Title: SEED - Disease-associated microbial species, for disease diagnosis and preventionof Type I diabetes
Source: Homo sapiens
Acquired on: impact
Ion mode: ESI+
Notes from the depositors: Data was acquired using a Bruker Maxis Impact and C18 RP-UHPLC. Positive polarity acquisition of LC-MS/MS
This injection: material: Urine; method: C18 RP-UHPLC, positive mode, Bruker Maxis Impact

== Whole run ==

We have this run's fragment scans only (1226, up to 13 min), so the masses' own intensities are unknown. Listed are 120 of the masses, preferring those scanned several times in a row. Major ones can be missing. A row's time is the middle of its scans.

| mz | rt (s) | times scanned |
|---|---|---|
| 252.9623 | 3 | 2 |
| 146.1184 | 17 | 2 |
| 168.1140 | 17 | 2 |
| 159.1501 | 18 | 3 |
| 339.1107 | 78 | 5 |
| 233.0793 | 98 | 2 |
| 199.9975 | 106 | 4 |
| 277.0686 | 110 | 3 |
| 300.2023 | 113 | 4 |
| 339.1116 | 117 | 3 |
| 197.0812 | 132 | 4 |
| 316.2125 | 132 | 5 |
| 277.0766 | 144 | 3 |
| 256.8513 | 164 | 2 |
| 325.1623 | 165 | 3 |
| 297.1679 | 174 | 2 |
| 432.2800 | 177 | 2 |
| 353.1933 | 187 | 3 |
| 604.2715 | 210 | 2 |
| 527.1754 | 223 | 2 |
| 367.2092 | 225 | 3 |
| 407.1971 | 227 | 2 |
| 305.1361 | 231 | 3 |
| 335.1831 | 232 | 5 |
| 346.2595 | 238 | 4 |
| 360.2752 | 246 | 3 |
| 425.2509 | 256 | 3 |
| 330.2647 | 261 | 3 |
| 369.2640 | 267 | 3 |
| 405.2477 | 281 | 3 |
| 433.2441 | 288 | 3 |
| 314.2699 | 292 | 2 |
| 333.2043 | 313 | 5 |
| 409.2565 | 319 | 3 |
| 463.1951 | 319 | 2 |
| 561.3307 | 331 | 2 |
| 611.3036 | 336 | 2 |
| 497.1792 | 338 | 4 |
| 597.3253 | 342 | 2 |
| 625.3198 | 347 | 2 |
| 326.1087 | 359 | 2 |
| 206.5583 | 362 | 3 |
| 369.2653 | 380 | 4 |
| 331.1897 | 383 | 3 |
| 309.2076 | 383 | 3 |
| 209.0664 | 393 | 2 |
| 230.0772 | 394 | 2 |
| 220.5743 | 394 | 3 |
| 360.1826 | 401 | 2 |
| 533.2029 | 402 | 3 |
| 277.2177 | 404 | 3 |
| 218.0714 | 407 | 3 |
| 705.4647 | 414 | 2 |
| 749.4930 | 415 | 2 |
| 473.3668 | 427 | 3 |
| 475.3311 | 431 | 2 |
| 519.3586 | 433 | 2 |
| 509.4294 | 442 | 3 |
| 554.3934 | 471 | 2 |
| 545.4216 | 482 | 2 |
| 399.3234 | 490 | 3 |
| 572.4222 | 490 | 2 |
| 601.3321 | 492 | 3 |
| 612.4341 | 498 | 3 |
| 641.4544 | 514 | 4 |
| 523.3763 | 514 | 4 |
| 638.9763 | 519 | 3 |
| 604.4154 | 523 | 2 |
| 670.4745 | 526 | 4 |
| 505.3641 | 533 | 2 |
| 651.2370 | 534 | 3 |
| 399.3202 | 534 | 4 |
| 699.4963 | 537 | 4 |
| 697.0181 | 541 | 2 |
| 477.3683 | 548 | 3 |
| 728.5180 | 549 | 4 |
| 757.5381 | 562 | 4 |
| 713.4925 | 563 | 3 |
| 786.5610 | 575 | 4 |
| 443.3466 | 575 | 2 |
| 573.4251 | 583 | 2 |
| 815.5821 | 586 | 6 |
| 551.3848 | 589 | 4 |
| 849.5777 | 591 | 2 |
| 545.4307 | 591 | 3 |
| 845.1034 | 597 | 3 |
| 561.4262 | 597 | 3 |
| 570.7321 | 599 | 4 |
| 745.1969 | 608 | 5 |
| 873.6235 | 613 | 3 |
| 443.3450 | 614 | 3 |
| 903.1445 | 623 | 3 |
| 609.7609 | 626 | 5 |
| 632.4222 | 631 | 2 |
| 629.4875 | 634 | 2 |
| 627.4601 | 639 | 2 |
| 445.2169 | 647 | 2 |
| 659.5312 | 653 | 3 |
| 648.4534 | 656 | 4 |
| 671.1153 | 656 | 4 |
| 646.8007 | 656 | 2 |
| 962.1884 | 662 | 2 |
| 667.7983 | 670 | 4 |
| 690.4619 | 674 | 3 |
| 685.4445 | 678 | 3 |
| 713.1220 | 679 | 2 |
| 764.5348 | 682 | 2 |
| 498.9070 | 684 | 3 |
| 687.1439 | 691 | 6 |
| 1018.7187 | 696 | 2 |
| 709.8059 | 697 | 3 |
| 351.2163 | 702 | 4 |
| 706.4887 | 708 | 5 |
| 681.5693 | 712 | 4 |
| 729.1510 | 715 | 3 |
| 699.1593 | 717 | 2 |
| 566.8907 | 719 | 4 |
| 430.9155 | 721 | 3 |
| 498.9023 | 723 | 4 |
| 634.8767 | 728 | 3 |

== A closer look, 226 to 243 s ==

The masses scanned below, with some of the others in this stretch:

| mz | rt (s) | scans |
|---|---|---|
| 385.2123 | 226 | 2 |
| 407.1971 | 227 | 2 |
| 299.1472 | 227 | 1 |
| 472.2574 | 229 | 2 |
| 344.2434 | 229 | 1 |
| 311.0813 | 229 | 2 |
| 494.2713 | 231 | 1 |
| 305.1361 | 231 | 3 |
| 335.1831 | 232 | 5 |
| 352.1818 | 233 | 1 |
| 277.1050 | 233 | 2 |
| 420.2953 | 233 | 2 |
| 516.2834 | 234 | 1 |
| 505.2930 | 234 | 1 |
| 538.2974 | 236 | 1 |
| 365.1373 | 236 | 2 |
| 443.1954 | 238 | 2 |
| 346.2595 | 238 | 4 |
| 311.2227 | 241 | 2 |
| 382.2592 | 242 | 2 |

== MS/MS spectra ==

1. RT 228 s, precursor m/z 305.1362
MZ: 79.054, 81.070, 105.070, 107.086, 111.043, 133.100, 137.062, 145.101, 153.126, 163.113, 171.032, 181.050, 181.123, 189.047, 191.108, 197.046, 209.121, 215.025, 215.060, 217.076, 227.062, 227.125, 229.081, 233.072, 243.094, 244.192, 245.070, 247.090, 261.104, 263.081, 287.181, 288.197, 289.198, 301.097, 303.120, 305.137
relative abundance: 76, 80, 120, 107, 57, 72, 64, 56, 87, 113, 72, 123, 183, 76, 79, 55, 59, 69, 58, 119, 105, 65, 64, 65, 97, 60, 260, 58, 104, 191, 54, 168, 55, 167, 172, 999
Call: No confident formula. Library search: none.

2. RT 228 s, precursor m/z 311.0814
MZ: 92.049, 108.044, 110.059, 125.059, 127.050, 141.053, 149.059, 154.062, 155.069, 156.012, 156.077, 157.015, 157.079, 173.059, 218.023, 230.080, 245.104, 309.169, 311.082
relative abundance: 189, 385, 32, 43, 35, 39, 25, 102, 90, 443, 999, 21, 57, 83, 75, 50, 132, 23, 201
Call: Likely Sulfadimethoxine, COc1cc(NS(=O)(=O)c2ccc(N)cc2)nc(OC)n1 (C12H14N4O4S, [M+H]+). Estimated probability 0.79. Likely class: Benzene and substituted derivatives.
Annotated peaks: 92.049 C6H6N+ (piece *c1ccc(N)cc1) | 108.044 C6H6NO+ | 125.059 C7H9O2+ (loss of C5H6N4O2S) | 154.062 C6H8N3O2+ (piece *Nc1cc(OC)nc(OC)n1) | 156.012 C6H6NO2S+ (piece *S(=O)(=O)c1ccc(N)cc1) | 156.077 C6H10N3O2+ (piece *Nc1cc(OC)nc(OC)n1) | 218.023 C6H8N3O4S+ (piece *S(=O)(=O)Nc1cc(OC)nc(OC)n1) | 245.104 C12H13N4O2+ (loss of H2O2S) | 311.082 C12H15N4O4S+ precursor
Structure candidates for C12H14N4O4S [M+H]+, most likely first: Sulfadimethoxine, COc1cc(NS(=O)(=O)c2ccc(N)cc2)nc(OC)n1 0.79 | sulphamoprine, COc1cc(OC)nc(NS(=O)(=O)c2ccc(N)cc2)n1 0.09 | Sulfadoxine, COc1ncnc(NS(=O)(=O)c2ccc(N)cc2)c1OC 0.05 | none of these 0.07

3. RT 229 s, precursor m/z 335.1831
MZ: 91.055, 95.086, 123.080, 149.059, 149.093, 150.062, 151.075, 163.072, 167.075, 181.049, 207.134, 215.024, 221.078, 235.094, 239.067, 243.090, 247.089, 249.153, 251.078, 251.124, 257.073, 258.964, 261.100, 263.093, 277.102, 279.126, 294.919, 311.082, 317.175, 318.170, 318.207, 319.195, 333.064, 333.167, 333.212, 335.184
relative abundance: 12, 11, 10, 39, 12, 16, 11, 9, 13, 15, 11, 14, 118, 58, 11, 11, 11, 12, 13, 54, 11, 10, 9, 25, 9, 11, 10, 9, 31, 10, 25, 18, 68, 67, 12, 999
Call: Tentative composition C17H28NaO5+. Another ion of the same compound would help confirm this. Estimated probability 0.77.
Annotated peaks: 91.055 C7H7+ | 95.086 C7H11+ | 123.080 C8H11O+ | 149.059 C9H9O2+ | 149.093 C8H14NaO+ (loss of C9H14O4) | 163.072 C8H12NaO2+ (loss of C9H16O3) | 207.134 C11H20NaO2+ (loss of C6H8O3) | 221.078 C10H14NaO4+ (loss of C7H14O) | 235.094 C11H16NaO4+ (loss of C6H12O) | 251.124 C12H20NaO4+ (loss of C5H8O) | 277.102 C13H18NaO5+ (loss of C4H10) | 317.175 C17H26NaO4+ (loss of H2O) | 335.184 C17H28NaO5+ precursor

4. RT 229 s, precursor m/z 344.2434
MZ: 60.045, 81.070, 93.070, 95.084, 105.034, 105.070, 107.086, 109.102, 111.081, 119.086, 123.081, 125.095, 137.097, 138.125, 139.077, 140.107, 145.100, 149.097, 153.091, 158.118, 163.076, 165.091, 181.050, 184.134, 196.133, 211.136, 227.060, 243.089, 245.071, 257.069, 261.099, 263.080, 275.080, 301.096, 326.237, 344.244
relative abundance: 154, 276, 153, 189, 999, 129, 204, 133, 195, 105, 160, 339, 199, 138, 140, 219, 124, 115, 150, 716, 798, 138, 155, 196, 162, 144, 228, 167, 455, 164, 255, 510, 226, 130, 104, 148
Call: Tentative composition C18H34NO5+. Estimated probability 0.54.
Annotated peaks: 60.045 C2H6NO+ | 81.070 C6H9+ | 93.070 C7H9+ | 95.084 C7H11+ | 105.034 C7H5O+ | 105.070 C8H9+ | 107.086 C8H11+ | 109.102 C8H13+ | 111.081 C7H11O+ | 119.086 C9H11+ | 123.081 C8H11O+ | 125.095 C8H13O+ | 137.097 C9H13O+ | 139.077 C8H11O2+ | 140.107 C8H14NO+ | 145.100 C11H13+ | 149.097 C10H13O+ | 153.091 C9H13O2+ (loss of C9H21NO3) | 158.118 C8H16NO2+ (loss of C10H18O3) | 163.076 C10H11O2+ | 165.091 C10H13O2+ | 181.050 C9H9O4+ | 184.134 C10H18NO2+ (loss of C8H16O3) | 196.133 C11H18NO2+ (loss of C7H16O3) | 344.244 C18H34NO5+ precursor

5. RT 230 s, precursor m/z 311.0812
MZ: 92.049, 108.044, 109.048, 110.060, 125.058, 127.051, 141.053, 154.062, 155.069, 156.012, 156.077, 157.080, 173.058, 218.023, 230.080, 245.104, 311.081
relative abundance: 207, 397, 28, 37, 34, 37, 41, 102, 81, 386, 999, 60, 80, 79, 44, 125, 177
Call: Likely Sulfadimethoxine, COc1cc(NS(=O)(=O)c2ccc(N)cc2)nc(OC)n1 (C12H14N4O4S, [M+H]+). Estimated probability 0.79.
Annotated peaks: 92.049 C6H6N+ (piece *c1ccc(N)cc1) | 108.044 C6H6NO+ | 154.062 C6H8N3O2+ (piece *Nc1cc(OC)nc(OC)n1) | 156.012 C6H6NO2S+ (piece *S(=O)(=O)c1ccc(N)cc1) | 156.077 C6H10N3O2+ (piece *Nc1cc(OC)nc(OC)n1) | 218.023 C6H8N3O4S+ (piece *S(=O)(=O)Nc1cc(OC)nc(OC)n1) | 245.104 C12H13N4O2+ (loss of H2O2S) | 311.081 C12H15N4O4S+ precursor
Structure candidates for C12H14N4O4S [M+H]+, most likely first: Sulfadimethoxine, COc1cc(NS(=O)(=O)c2ccc(N)cc2)nc(OC)n1 0.79 | sulphamoprine, COc1cc(OC)nc(NS(=O)(=O)c2ccc(N)cc2)n1 0.09 | Sulfadoxine, COc1ncnc(NS(=O)(=O)c2ccc(N)cc2)c1OC 0.05 | none of these 0.07

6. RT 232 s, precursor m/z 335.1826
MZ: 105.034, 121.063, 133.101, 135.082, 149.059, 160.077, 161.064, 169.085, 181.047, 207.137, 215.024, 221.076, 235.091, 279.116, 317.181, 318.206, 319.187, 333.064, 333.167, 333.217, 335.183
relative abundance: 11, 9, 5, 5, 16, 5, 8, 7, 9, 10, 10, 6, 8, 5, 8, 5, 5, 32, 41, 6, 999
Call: Tentative composition C17H28NaO5+. Another ion of the same compound would help confirm this.

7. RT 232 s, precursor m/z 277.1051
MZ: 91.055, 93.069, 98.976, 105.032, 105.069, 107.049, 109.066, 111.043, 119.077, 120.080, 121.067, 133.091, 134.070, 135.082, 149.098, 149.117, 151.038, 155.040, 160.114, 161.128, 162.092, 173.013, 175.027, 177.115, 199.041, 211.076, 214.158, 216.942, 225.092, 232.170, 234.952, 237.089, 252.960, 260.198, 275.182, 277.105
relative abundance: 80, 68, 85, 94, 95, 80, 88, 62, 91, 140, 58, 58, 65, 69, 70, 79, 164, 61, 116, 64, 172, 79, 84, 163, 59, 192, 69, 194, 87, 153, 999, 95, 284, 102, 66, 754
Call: Reads as inorganic or metal-containing ion. This scan alone may not settle the call. Estimated probability 0.77.

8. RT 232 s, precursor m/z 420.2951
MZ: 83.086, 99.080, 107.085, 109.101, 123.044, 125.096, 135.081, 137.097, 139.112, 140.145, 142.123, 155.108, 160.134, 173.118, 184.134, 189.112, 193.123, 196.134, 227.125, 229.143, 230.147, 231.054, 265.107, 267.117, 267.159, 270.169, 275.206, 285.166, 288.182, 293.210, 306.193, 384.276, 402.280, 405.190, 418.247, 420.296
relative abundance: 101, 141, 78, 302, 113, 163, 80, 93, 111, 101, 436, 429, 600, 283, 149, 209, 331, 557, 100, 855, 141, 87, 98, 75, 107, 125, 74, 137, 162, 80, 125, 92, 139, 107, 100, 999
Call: Precursor loses 2 H2O to 384.276. Low-mass fragments fit 140.145 C9H18N+, 83.086 C6H11+. Ranked ion formulas (unconfirmed): C21H42NO7+ 0.41. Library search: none.

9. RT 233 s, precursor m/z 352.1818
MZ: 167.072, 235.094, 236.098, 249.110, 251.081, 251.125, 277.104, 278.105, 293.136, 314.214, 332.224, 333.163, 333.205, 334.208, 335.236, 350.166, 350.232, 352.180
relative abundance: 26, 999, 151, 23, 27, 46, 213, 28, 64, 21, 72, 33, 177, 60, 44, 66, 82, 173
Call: Formula only (level 4): C21H22FN3O, [M+H]+.
Annotated peaks: 235.094 C17H12F+ (loss of C4H11N3O) | 251.125 C18H16F+ (loss of C3H7N3O) | 277.104 C19H14FO+ (loss of C2H9N3) | 293.136 C20H18FO+ (loss of CH5N3) | 352.180 C21H23FN3O+ precursor

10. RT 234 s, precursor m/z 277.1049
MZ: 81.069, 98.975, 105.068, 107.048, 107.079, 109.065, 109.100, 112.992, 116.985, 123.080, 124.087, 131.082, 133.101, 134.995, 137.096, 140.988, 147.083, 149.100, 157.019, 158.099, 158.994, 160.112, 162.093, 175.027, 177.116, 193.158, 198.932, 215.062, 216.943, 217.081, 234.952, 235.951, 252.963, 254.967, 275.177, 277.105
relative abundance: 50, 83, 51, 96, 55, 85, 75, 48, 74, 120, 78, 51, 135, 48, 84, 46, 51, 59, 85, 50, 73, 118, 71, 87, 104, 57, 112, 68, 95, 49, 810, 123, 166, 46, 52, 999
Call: Reads as inorganic or metal-containing ion. This scan alone may not settle the call. Estimated probability 0.77.

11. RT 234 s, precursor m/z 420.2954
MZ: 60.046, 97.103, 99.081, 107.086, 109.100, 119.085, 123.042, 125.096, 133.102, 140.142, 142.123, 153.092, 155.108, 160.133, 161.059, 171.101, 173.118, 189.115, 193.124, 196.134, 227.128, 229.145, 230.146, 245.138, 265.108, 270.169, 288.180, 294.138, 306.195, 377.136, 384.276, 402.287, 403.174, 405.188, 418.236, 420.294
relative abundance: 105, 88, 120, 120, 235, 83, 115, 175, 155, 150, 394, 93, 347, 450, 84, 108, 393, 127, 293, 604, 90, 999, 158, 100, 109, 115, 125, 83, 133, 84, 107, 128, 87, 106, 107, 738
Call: Precursor loses H2O to 402.287, 2 H2O to 384.276. Ranked ion formulas (unconfirmed): C21H42NO7+ 0.88. If right, neutral C21H41NO7, [M+H]+. Under C21H42NO7+: assigned ions: 402.287 C21H40NO6+, 384.276 C21H38NO5+, 306.195 C14H28NO6+, 288.180 C14H26NO5+, 245.138 C12H21O5+, 229.145 C12H21O4+, 227.128 C12H19O4+, 196.134 C11H18NO2+, 193.124 C12H17O2+, 173.118 C9H17O3+, 171.101 C9H15O3+, 161.059 C10H9O2+, 160.133 C8H18NO2+, 155.108 C9H15O2+, 153.092 C9H13O2+, 142.123 C8H16NO+, 140.142 C9H18N+, 133.102 C10H13+, 125.096 C8H13O+, 119.085 C9H11+, 109.100 C8H13+, 107.086 C8H11+, 99.081 C6H11O+, 97.103 C7H13+, 60.046 C2H6NO+. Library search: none.

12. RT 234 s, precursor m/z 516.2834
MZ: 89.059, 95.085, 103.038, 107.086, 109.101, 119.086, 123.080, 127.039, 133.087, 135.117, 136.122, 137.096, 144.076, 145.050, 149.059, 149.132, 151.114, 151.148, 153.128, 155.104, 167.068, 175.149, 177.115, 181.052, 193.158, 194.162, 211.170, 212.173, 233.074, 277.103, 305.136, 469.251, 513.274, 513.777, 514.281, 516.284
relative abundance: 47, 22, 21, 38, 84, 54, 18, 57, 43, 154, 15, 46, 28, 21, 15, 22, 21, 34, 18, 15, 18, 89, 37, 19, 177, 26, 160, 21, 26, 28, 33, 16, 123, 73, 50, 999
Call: Low-mass fragments fit 151.114 C10H15O+, 103.038 C4H7O3+, 89.059 C4H9O2+. Possible markers: 89.059 (polyethylene glycol unit). No confident formula. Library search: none.

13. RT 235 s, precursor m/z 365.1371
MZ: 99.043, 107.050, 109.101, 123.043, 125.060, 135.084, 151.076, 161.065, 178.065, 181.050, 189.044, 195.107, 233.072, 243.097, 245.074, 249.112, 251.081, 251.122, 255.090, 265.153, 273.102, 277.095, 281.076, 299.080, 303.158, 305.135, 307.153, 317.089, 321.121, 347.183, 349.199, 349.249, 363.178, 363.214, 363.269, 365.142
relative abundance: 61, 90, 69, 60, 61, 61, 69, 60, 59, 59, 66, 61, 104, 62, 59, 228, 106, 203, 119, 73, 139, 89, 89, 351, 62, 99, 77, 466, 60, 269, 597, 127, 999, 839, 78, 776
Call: The ion is C20H22NaO5+. Another ion of the same compound would help confirm this.

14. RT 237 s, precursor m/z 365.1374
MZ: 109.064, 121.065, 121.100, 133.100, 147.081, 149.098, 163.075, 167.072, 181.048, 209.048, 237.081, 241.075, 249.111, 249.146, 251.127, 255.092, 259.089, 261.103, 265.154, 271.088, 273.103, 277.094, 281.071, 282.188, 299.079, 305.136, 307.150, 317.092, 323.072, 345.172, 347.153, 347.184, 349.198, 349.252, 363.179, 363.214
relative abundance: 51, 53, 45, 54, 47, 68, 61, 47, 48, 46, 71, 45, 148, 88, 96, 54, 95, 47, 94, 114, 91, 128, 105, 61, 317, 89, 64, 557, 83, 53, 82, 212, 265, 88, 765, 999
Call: The ion is C20H22NaO5+. Another ion of the same compound would help confirm this. Much of the strong signal is not assigned to this ion.

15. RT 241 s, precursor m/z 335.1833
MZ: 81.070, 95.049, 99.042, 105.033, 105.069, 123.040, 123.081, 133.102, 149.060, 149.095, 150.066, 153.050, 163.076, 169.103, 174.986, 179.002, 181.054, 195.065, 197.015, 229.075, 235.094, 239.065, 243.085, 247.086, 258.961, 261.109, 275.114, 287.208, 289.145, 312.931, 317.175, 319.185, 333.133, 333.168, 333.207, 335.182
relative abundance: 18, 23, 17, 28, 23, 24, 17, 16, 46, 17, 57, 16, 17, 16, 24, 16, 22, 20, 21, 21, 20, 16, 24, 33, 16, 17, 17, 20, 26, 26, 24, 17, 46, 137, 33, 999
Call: Precursor loses H2O to 317.175. No confident formula. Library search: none.

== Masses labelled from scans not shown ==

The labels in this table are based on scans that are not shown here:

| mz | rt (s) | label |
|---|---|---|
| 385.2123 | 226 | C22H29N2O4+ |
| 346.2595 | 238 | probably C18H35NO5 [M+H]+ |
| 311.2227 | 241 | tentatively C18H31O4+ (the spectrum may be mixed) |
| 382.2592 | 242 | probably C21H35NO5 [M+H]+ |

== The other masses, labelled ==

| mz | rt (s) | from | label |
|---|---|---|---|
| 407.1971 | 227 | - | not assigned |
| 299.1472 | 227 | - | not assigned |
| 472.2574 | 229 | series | likely an ethoxylated polymer, one of a series 44.026 Da apart in neutral mass |
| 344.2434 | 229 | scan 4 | tentatively C18H34NO5+ |
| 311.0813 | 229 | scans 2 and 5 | likely Sulfadimethoxine, C12H14N4O4S [M+H]+, often an added standard |
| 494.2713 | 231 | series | likely an ethoxylated polymer, one of a series 44.026 Da apart in neutral mass |
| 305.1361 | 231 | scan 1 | not assigned |
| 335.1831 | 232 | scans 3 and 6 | tentatively C17H28NaO5+ |
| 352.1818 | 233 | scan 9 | probably C21H22FN3O [M+H]+ |
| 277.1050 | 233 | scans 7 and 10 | probably an inorganic or metal-containing ion |
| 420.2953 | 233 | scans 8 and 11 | not assigned |
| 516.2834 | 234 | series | likely an ethoxylated polymer, one of a series 44.026 Da apart in neutral mass |
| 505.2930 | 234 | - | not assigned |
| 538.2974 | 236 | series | likely an ethoxylated polymer, one of a series 44.026 Da apart in neutral mass |
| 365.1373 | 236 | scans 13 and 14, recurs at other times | probably C20H22NaO5+ (perhaps background, or a peak's tail) |
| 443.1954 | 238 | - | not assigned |